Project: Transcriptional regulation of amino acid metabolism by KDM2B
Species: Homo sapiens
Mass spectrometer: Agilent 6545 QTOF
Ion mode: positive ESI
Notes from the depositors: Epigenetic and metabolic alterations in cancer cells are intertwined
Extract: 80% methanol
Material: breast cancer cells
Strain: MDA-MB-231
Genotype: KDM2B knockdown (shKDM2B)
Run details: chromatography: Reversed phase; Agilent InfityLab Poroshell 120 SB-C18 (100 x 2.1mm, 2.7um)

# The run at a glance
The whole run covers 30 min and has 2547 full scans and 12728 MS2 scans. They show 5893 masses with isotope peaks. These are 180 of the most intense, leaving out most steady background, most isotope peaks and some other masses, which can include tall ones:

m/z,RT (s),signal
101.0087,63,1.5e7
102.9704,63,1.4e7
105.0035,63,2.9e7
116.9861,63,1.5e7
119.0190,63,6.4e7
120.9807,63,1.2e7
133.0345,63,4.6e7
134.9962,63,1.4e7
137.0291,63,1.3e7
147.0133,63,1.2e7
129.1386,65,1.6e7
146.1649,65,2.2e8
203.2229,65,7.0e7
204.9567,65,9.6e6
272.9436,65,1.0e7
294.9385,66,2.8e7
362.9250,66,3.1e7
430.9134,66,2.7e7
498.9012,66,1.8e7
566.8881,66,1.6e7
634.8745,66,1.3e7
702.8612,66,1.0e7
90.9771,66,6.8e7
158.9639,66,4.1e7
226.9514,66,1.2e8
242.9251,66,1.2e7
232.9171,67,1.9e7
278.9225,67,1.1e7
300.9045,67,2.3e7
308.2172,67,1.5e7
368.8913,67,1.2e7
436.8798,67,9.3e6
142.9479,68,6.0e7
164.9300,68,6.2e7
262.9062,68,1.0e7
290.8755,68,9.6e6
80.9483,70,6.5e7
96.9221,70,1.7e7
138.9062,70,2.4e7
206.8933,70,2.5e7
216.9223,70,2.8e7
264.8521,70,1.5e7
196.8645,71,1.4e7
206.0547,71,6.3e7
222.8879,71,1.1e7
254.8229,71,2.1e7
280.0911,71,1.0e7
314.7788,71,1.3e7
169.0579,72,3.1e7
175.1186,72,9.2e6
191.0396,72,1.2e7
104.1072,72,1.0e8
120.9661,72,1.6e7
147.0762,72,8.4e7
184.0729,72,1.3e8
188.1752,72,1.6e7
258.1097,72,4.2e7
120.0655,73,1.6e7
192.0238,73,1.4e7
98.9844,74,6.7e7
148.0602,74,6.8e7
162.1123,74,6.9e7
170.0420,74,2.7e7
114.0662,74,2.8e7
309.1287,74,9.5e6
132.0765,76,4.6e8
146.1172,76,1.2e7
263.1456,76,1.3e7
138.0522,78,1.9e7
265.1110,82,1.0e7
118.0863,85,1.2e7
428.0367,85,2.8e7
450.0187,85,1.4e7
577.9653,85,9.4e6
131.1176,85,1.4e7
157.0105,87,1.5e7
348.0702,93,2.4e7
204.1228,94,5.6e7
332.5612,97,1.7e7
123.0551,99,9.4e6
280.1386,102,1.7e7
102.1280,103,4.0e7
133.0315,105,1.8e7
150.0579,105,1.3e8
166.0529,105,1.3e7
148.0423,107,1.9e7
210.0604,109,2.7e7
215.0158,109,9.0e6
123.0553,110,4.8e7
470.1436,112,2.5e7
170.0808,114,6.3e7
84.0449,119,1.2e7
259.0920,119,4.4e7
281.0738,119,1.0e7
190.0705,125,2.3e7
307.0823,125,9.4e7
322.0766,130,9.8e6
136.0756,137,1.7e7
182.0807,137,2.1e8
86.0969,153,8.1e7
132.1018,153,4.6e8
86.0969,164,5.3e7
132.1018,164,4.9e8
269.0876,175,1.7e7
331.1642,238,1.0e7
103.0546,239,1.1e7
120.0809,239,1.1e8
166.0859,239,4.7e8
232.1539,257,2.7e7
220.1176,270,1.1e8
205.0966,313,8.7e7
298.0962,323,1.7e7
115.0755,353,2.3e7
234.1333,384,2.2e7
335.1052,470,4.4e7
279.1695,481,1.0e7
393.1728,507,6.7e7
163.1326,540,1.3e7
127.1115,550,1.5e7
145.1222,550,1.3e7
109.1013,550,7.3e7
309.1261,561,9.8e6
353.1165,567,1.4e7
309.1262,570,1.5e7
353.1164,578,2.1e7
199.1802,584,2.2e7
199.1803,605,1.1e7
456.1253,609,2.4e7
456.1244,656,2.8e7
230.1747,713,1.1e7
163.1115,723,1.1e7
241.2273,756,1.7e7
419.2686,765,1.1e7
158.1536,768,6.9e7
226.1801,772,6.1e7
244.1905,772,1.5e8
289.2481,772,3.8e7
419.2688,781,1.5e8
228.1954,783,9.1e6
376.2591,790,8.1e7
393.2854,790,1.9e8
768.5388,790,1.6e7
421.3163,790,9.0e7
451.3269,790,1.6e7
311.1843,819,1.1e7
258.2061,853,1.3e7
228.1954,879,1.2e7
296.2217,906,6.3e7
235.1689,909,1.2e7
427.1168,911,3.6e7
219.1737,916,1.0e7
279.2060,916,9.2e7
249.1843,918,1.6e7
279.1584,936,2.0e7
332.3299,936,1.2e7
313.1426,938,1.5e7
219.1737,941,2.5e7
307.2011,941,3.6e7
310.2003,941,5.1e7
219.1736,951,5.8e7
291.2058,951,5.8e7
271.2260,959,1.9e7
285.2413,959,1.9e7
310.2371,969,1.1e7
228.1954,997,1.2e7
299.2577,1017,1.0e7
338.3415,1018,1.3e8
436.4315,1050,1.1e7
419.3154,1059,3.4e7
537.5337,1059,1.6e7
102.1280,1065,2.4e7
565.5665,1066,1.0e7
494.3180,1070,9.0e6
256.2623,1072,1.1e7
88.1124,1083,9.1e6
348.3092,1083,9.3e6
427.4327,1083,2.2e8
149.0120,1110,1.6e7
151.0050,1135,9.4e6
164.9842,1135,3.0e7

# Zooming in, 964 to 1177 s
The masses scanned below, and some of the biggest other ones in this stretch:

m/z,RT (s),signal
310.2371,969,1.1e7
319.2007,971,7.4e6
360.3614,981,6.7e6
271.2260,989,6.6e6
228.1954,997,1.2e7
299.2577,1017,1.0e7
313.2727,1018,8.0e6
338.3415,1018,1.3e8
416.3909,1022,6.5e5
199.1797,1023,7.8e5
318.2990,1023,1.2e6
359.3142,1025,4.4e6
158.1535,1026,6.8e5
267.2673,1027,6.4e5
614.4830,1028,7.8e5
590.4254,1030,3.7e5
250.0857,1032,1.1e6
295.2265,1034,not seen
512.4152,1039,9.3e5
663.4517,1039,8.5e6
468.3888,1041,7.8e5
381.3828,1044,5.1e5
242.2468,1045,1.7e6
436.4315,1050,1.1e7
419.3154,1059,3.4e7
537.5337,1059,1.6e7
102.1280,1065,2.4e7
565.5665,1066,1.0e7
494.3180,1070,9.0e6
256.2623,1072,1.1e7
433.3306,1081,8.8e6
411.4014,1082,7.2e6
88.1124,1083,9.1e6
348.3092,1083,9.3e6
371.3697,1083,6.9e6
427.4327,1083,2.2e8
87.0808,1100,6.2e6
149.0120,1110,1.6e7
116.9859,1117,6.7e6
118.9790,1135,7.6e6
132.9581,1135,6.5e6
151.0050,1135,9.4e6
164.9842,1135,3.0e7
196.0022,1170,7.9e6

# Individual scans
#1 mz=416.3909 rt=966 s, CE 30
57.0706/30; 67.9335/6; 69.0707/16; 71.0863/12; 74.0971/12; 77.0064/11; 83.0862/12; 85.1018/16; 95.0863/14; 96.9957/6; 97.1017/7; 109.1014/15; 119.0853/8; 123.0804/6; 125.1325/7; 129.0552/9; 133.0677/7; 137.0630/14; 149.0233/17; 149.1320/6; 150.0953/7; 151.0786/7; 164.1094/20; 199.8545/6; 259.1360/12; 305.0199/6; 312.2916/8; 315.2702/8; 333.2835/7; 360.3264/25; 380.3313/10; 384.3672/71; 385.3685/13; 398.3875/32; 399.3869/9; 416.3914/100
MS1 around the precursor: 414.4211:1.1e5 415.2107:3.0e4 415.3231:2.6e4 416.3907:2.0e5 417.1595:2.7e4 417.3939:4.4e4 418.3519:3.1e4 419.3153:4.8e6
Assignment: Neutral losses: CH4O to 384.3672. Fragments with one fitting formula: 129.0552 C6H9O3+, 125.1325 C9H17+, 123.0804 C8H11O+, 109.1014 C8H13+, 97.1017 C7H13+, 95.0863 C7H11+, 85.1018 C6H13+, 83.0862 C6H11+, 74.0971 C4H12N+, 71.0863 C5H11+, 57.0706 C4H9+. No confident formula. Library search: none.

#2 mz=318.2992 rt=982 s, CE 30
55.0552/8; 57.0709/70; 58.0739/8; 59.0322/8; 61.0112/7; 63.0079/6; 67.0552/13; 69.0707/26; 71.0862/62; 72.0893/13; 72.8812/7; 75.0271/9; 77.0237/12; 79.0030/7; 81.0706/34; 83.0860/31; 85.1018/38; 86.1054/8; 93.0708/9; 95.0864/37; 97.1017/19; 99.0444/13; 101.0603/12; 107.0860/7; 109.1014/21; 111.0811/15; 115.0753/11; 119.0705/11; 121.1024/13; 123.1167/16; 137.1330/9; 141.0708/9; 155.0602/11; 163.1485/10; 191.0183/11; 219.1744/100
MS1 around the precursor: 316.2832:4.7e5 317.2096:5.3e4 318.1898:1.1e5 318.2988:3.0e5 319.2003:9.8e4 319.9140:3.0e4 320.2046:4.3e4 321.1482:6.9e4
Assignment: Ion C18H40NO3+, likely [M+NH4]+ of C18H36O3; structure open. Confidence 0.80.
Fragment ions:
  m/z 55.0552 C4H7+
  m/z 57.0709 C4H9+
  m/z 63.0079 CH3O3+
  m/z 67.0552 C5H7+
  m/z 69.0707 C5H9+
  m/z 71.0862 C5H11+
  m/z 77.0237 C2H5O3+
  m/z 81.0706 C6H9+
  m/z 83.0860 C6H11+
  m/z 85.1018 C6H13+
  m/z 93.0708 C7H9+
  m/z 95.0864 C7H11+
  m/z 97.1017 C7H13+
  m/z 99.0444 C5H7O2+
  m/z 101.0603 C5H9O2+
  m/z 107.0860 C8H11+
  m/z 109.1014 C8H13+
  m/z 111.0811 C7H11O+
  m/z 115.0753 C6H11O2+
  m/z 119.0705 C5H11O3+
  m/z 121.1024 C9H13+
  m/z 123.1167 C9H15+
  m/z 137.1330 C10H17+
  m/z 163.1485 C12H19+

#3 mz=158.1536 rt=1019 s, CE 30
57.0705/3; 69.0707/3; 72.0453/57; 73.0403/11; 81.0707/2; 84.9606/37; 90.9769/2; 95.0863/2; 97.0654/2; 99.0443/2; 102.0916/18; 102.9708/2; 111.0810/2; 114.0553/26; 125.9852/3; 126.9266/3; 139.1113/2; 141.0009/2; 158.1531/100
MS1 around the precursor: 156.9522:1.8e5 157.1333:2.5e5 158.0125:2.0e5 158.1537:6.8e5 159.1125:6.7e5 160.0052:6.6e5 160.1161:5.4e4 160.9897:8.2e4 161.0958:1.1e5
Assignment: Ion C9H20NO+, likely [M+H]+ of C9H19NO; structure open.

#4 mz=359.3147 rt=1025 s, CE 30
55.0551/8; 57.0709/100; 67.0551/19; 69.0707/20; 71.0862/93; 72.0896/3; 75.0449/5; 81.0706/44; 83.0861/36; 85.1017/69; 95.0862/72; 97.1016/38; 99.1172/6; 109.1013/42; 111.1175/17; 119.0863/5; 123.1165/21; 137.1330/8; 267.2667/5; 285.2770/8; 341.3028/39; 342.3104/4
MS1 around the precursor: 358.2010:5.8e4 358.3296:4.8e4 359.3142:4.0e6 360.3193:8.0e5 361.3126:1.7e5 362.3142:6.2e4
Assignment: C21H42O4, seen as [M+H]+: MG 18:0. Branching and the place of the chain on the backbone are not determined.
Fragment ions:
  m/z 55.0551 C4H7+
  m/z 57.0709 C4H9+
  m/z 67.0551 C5H7+
  m/z 69.0707 C5H9+
  m/z 71.0862 C5H11+
  m/z 75.0449 C3H7O2+
  m/z 81.0706 C6H9+
  m/z 83.0861 C6H11+
  m/z 85.1017 C6H13+
  m/z 95.0862 C7H11+
  m/z 97.1016 C7H13+
  m/z 99.1172 C7H15+
  m/z 109.1013 C8H13+
  m/z 111.1175 C8H15+
  m/z 123.1165 C9H15+
  m/z 137.1330 C10H17+

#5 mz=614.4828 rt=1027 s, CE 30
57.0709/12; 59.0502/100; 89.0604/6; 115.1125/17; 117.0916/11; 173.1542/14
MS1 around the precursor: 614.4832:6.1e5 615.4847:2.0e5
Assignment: Ion C31H68NO10+, likely [M+NH4]+ of C31H64O10; structure open. Confidence 0.95.
Fragment ions:
  m/z 57.0709 C4H9+
  m/z 59.0502 C3H7O+
  m/z 89.0604 C4H9O2+
  m/z 115.1125 C7H15O+
  m/z 117.0916 C6H13O2+
  m/z 173.1542 C10H21O2+
Structure candidates for C31H64O10 [M+NH4]+, most likely first:
  46% CCCCOCC(C)OCC(C)OCC(C)OCC(C)OCC(C)OCC(C)OCC(C)OCC(C)OCC(C)O
  9% CCCCOC(C)COC(C)COC(C)COC(C)COC(C)COC(C)COC(C)COC(C)COC(C)CO
  45% not listed

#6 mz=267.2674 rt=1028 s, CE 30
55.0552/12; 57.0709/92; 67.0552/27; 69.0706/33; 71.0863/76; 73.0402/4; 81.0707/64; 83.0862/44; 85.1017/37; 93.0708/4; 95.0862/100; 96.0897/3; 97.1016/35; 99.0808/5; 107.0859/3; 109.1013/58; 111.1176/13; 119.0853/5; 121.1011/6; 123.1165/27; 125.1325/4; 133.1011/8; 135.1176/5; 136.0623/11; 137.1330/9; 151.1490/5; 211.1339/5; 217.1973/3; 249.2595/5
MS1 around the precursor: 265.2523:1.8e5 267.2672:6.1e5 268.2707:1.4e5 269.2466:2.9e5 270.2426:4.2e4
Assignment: Ion formula C18H35O+; adduct and structure open. Confidence 1.00.
Fragment ions:
  m/z 55.0552 C4H7+
  m/z 57.0709 C4H9+
  m/z 67.0552 C5H7+
  m/z 69.0706 C5H9+
  m/z 71.0863 C5H11+
  m/z 81.0707 C6H9+
  m/z 83.0862 C6H11+
  m/z 85.1017 C6H13+
  m/z 95.0862 C7H11+
  m/z 97.1016 C7H13+
  m/z 99.0808 C6H11O+
  m/z 109.1013 C8H13+
  m/z 111.1176 C8H15+
  m/z 121.1011 C9H13+
  m/z 123.1165 C9H15+
  m/z 135.1176 C10H15+
  m/z 137.1330 C10H17+
  m/z 151.1490 C11H19+
  m/z 249.2595 C18H33+
Structure candidates for C18H34O [M+H]+, most likely first:
  5% octadec-1-yn-3-ol, C#CC(O)CCCCCCCCCCCCCCC
  5% octadec-1-en-5-one, C=CCCC(=O)CCCCCCCCCCCCC
  4% octadec-17-en-6-one, C=CCCCCCCCCCCC(=O)CCCCC
  86% not listed

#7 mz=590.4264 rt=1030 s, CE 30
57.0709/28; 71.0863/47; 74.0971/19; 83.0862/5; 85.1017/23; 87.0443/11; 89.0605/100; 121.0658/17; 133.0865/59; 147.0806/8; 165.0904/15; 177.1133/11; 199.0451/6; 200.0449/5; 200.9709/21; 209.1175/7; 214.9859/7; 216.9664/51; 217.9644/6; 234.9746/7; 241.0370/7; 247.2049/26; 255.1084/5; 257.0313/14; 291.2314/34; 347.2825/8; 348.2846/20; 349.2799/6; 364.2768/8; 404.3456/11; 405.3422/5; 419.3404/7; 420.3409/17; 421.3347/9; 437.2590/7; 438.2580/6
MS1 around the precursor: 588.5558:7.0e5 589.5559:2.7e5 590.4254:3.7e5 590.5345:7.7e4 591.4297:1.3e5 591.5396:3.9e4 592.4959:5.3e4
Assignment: Fragments with one fitting formula: 147.0806 C10H11O+, 133.0865 C6H13O3+, 89.0605 C4H9O2+, 87.0443 C4H7O2+, 85.1017 C6H13+, 74.0971 C4H12N+. No confident formula. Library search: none.

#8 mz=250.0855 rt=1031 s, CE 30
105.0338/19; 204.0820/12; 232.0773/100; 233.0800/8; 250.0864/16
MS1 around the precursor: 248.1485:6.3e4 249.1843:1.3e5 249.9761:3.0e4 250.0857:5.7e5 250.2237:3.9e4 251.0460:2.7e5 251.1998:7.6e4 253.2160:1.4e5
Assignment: Tentatively 2-Cyano-3,3-diphenylacrylic acid, N#CC(C(=O)O)=C(c1ccccc1)c1ccccc1 (C16H11NO2, [M+H]+). Confidence 0.67.
Fragment ions:
  m/z 105.0338 C7H5O+
  m/z 204.0820 C15H10N+
  m/z 232.0773 C16H10NO+
  m/z 250.0864 C16H12NO2+ (precursor)
Structure candidates for C16H11NO2 [M+H]+, most likely first:
  67% 2-Cyano-3,3-diphenylacrylic acid, N#CC(C(=O)O)=C(c1ccccc1)c1ccccc1
  33% not listed

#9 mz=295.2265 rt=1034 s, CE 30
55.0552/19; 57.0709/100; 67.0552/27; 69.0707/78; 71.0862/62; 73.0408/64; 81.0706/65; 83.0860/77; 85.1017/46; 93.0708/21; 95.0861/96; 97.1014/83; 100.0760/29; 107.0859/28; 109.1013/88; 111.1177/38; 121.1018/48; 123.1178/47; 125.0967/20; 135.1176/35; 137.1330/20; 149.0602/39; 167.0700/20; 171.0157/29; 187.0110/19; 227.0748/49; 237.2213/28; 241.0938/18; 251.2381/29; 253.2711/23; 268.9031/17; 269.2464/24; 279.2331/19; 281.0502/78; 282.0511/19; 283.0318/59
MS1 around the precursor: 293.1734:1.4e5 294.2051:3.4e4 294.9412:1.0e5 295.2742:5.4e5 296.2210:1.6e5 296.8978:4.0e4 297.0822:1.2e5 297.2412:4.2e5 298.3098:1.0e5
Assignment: Ion formula C18H31O3+; adduct and structure open. Confidence 0.90.
Fragment ions:
  m/z 55.0552 C4H7+
  m/z 57.0709 C4H9+
  m/z 67.0552 C5H7+
  m/z 69.0707 C5H9+
  m/z 71.0862 C5H11+
  m/z 81.0706 C6H9+
  m/z 83.0860 C6H11+
  m/z 85.1017 C6H13+
  m/z 93.0708 C7H9+
  m/z 95.0861 C7H11+
  m/z 97.1014 C7H13+
  m/z 107.0859 C8H11+
  m/z 109.1013 C8H13+
  m/z 111.1177 C8H15+
  m/z 121.1018 C9H13+
  m/z 123.1178 C9H15+
  m/z 125.0967 C8H13O+
  m/z 135.1176 C10H15+
  m/z 137.1330 C10H17+
  m/z 149.0602 C9H9O2+
  m/z 167.0700 C9H11O3+
  m/z 237.2213 C16H29O+
  m/z 251.2381 C17H31O+

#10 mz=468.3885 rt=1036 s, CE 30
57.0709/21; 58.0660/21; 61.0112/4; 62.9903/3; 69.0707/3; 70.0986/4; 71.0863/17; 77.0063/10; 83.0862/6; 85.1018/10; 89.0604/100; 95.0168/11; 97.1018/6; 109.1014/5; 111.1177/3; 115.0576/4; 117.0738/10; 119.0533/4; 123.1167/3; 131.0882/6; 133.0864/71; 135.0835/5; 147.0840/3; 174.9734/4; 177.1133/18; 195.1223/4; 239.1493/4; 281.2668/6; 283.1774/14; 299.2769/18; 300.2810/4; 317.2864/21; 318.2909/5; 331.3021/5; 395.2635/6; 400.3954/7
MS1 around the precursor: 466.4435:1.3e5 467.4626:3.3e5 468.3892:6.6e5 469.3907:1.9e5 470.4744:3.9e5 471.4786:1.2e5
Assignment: Ion formula C24H54NO7+; adduct and structure open. Confidence 0.95.
Fragment ions:
  m/z 57.0709 C4H9+
  m/z 71.0863 C5H11+
  m/z 83.0862 C6H11+
  m/z 85.1018 C6H13+
  m/z 97.1018 C7H13+
  m/z 109.1014 C8H13+
  m/z 239.1493 C10H23O6+

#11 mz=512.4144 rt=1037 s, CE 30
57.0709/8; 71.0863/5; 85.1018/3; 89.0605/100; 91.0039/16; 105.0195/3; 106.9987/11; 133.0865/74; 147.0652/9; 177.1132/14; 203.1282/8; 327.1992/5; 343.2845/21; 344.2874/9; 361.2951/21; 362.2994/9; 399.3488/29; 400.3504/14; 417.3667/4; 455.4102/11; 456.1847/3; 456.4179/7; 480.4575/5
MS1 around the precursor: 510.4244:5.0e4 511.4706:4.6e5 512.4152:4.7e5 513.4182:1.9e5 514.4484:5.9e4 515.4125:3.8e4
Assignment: Best ion formula, uncertain: C26H58NO8+. Confidence 0.68.
Fragment ions:
  m/z 57.0709 C4H9+
  m/z 71.0863 C5H11+
  m/z 89.0605 C4H9O2+
  m/z 91.0039 C2H3O4+
  m/z 106.9987 C2H3O5+
  m/z 133.0865 C6H13O3+
  m/z 147.0652 C6H11O4+
  m/z 177.1132 C8H17O4+
  m/z 203.1282 C10H19O4+
  m/z 399.3488 C24H47O4+
Structure candidates for C26H54O8 [M+NH4]+, most likely first:
  38% Dodecylheptaglycol, CCCCCCCCCCCCOCCOCCOCCOCCOCCOCCOCCO
  62% not listed

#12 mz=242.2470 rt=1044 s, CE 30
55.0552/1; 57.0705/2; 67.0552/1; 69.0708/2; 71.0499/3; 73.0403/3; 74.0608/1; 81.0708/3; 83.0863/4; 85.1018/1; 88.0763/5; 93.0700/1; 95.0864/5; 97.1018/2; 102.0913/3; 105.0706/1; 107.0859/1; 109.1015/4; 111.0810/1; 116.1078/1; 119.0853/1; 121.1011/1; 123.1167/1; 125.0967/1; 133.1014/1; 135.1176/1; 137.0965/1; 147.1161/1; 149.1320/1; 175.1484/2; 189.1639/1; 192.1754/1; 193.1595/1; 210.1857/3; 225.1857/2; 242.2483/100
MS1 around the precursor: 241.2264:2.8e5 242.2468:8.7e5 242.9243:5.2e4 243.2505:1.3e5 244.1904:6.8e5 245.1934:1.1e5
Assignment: Ion C15H32NO+, likely [M+H]+ of C15H31NO; structure open. Confidence 0.91.
Fragment ions:
  m/z 55.0552 C4H7+
  m/z 57.0705 C4H9+
  m/z 67.0552 C5H7+
  m/z 69.0708 C5H9+
  m/z 71.0499 C4H7O+
  m/z 74.0608 C3H8NO+
  m/z 81.0708 C6H9+
  m/z 83.0863 C6H11+
  m/z 85.1018 C6H13+
  m/z 88.0763 C4H10NO+
  m/z 93.0700 C7H9+
  m/z 95.0864 C7H11+
  m/z 97.1018 C7H13+
  m/z 102.0913 C5H12NO+
  m/z 107.0859 C8H11+
  m/z 109.1015 C8H13+
  m/z 111.0810 C7H11O+
  m/z 116.1078 C6H14NO+
  m/z 121.1011 C9H13+
  m/z 123.1167 C9H15+
  m/z 125.0967 C8H13O+
  m/z 242.2483 C15H32NO+ (precursor)

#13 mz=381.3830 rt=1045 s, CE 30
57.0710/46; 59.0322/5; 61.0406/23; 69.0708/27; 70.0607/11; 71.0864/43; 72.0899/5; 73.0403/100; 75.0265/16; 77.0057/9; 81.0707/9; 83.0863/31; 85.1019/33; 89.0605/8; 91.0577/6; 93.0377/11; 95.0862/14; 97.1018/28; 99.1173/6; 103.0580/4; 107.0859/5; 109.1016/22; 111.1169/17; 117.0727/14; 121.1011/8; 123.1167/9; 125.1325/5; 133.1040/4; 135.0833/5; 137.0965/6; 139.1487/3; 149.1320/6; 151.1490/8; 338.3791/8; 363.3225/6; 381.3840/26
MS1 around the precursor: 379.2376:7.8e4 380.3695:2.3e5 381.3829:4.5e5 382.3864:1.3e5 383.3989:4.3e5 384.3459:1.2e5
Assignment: Fragments with one fitting formula: 151.1490 C11H19+, 137.0965 C9H13O+, 125.1325 C9H17+, 121.1011 C9H13+, 111.1169 C8H15+, 109.1016 C8H13+, 99.1173 C7H15+, 97.1018 C7H13+, 95.0862 C7H11+, 89.0605 C4H9O2+, 85.1019 C6H13+, 83.0863 C6H11+, 73.0403 C2H5N2O+. No confident formula. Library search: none.

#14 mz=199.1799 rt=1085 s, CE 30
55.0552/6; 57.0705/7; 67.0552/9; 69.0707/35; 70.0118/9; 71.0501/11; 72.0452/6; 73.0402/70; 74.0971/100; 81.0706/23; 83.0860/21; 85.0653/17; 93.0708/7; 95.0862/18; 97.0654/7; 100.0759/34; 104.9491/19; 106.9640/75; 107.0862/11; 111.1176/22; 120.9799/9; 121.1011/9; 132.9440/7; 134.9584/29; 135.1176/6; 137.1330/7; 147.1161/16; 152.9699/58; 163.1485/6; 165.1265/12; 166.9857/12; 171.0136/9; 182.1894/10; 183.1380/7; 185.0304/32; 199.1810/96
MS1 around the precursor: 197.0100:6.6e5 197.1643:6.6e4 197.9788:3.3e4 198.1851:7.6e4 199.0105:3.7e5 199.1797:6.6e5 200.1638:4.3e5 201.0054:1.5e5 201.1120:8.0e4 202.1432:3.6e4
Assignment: Ion C11H23N2O+, likely [M+H]+ of C11H22N2O; structure open. Confidence 0.87.
Fragment ions:
  m/z 55.0552 C4H7+
  m/z 57.0705 C4H9+
  m/z 67.0552 C5H7+
  m/z 69.0707 C5H9+
  m/z 71.0501 C4H7O+
  m/z 72.0452 C3H6NO+
  m/z 73.0402 C2H5N2O+
  m/z 74.0971 C4H12N+
  m/z 81.0706 C6H9+
  m/z 83.0860 C6H11+
  m/z 85.0653 C5H9O+
  m/z 93.0708 C7H9+
  m/z 95.0862 C7H11+
  m/z 97.0654 C6H9O+
  m/z 100.0759 C5H10NO+
  m/z 107.0862 C8H11+
  m/z 111.1176 C8H15+
  m/z 121.1011 C9H13+
  m/z 135.1176 C10H15+
  m/z 137.1330 C10H17+
  m/z 199.1810 C11H23N2O+ (precursor)
Structure candidates for C11H22N2O [M+H]+, most likely first:
  10% 3-cyclohexyl-1,1-diethylurea, CCN(CC)C(=O)NC1CCCCC1
  90% not listed

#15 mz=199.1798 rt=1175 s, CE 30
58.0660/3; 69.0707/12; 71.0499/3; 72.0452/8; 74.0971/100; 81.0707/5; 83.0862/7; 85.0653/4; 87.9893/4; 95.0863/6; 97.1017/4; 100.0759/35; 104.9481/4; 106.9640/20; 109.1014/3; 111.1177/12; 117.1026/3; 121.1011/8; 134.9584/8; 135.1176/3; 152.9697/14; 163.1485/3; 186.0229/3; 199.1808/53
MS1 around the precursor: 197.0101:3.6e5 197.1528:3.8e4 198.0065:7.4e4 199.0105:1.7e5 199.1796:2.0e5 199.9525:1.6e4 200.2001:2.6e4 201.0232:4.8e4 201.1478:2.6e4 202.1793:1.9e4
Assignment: Ion C11H23N2O+, likely [M+H]+ of C11H22N2O; structure open. Confidence 0.90. Likely class: Organic carbonic acids and derivatives.
Fragment ions:
  m/z 69.0707 C5H9+
  m/z 72.0452 C3H6NO+
  m/z 74.0971 C4H12N+
  m/z 81.0707 C6H9+
  m/z 83.0862 C6H11+
  m/z 85.0653 C5H9O+
  m/z 95.0863 C7H11+
  m/z 97.1017 C7H13+
  m/z 100.0759 C5H10NO+
  m/z 111.1177 C8H15+
  m/z 121.1011 C9H13+
  m/z 199.1808 C11H23N2O+ (precursor)
Structure candidates for C11H22N2O [M+H]+, most likely first:
  20% 3-cyclohexyl-1,1-diethylurea, CCN(CC)C(=O)NC1CCCCC1
  80% not listed

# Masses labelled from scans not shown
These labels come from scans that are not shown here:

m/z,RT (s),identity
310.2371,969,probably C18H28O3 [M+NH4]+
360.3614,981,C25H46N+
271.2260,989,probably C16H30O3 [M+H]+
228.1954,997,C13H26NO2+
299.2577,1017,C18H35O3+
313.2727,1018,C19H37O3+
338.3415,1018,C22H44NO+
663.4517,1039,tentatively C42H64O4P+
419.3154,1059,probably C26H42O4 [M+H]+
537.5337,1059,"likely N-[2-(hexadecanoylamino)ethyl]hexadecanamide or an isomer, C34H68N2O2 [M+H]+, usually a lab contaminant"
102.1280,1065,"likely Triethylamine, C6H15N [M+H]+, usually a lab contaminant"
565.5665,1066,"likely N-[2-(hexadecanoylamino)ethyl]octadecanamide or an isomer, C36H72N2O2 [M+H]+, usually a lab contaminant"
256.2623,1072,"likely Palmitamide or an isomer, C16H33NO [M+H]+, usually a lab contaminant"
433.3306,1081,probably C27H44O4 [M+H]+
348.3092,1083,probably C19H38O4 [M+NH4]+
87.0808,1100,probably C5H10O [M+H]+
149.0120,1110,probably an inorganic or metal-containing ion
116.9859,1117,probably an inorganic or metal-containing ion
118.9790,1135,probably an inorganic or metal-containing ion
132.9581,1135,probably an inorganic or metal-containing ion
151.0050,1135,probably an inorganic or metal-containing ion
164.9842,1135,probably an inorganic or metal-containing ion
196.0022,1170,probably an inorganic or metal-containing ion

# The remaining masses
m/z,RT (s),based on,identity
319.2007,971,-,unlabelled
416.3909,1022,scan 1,unlabelled
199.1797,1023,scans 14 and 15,probably C11H22N2O [M+H]+
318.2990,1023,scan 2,probably C18H36O3 [M+NH4]+
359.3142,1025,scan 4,"putatively MG 18:0, C21H42O4 [M+H]+"
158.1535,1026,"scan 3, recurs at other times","probably C9H19NO [M+H]+ (perhaps background, or a peak's tail)"
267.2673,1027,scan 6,C18H35O+
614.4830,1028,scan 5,"probably C31H64O10 [M+NH4]+, in a PEG-type series, so probably a contaminant"
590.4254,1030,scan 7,unlabelled
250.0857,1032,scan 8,"tentatively 2-Cyano-3,3-diphenylacrylic acid, C16H11NO2 [M+H]+"
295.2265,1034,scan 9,"C18H31O3+ (not in the survey scan, so doubtful)"
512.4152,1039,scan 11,"tentatively C26H58NO8+, in a PEG-type series, so probably a contaminant"
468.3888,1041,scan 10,"C24H54NO7+, in a PEG-type series, so probably a contaminant"
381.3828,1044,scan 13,unlabelled
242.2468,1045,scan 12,probably C15H31NO [M+H]+
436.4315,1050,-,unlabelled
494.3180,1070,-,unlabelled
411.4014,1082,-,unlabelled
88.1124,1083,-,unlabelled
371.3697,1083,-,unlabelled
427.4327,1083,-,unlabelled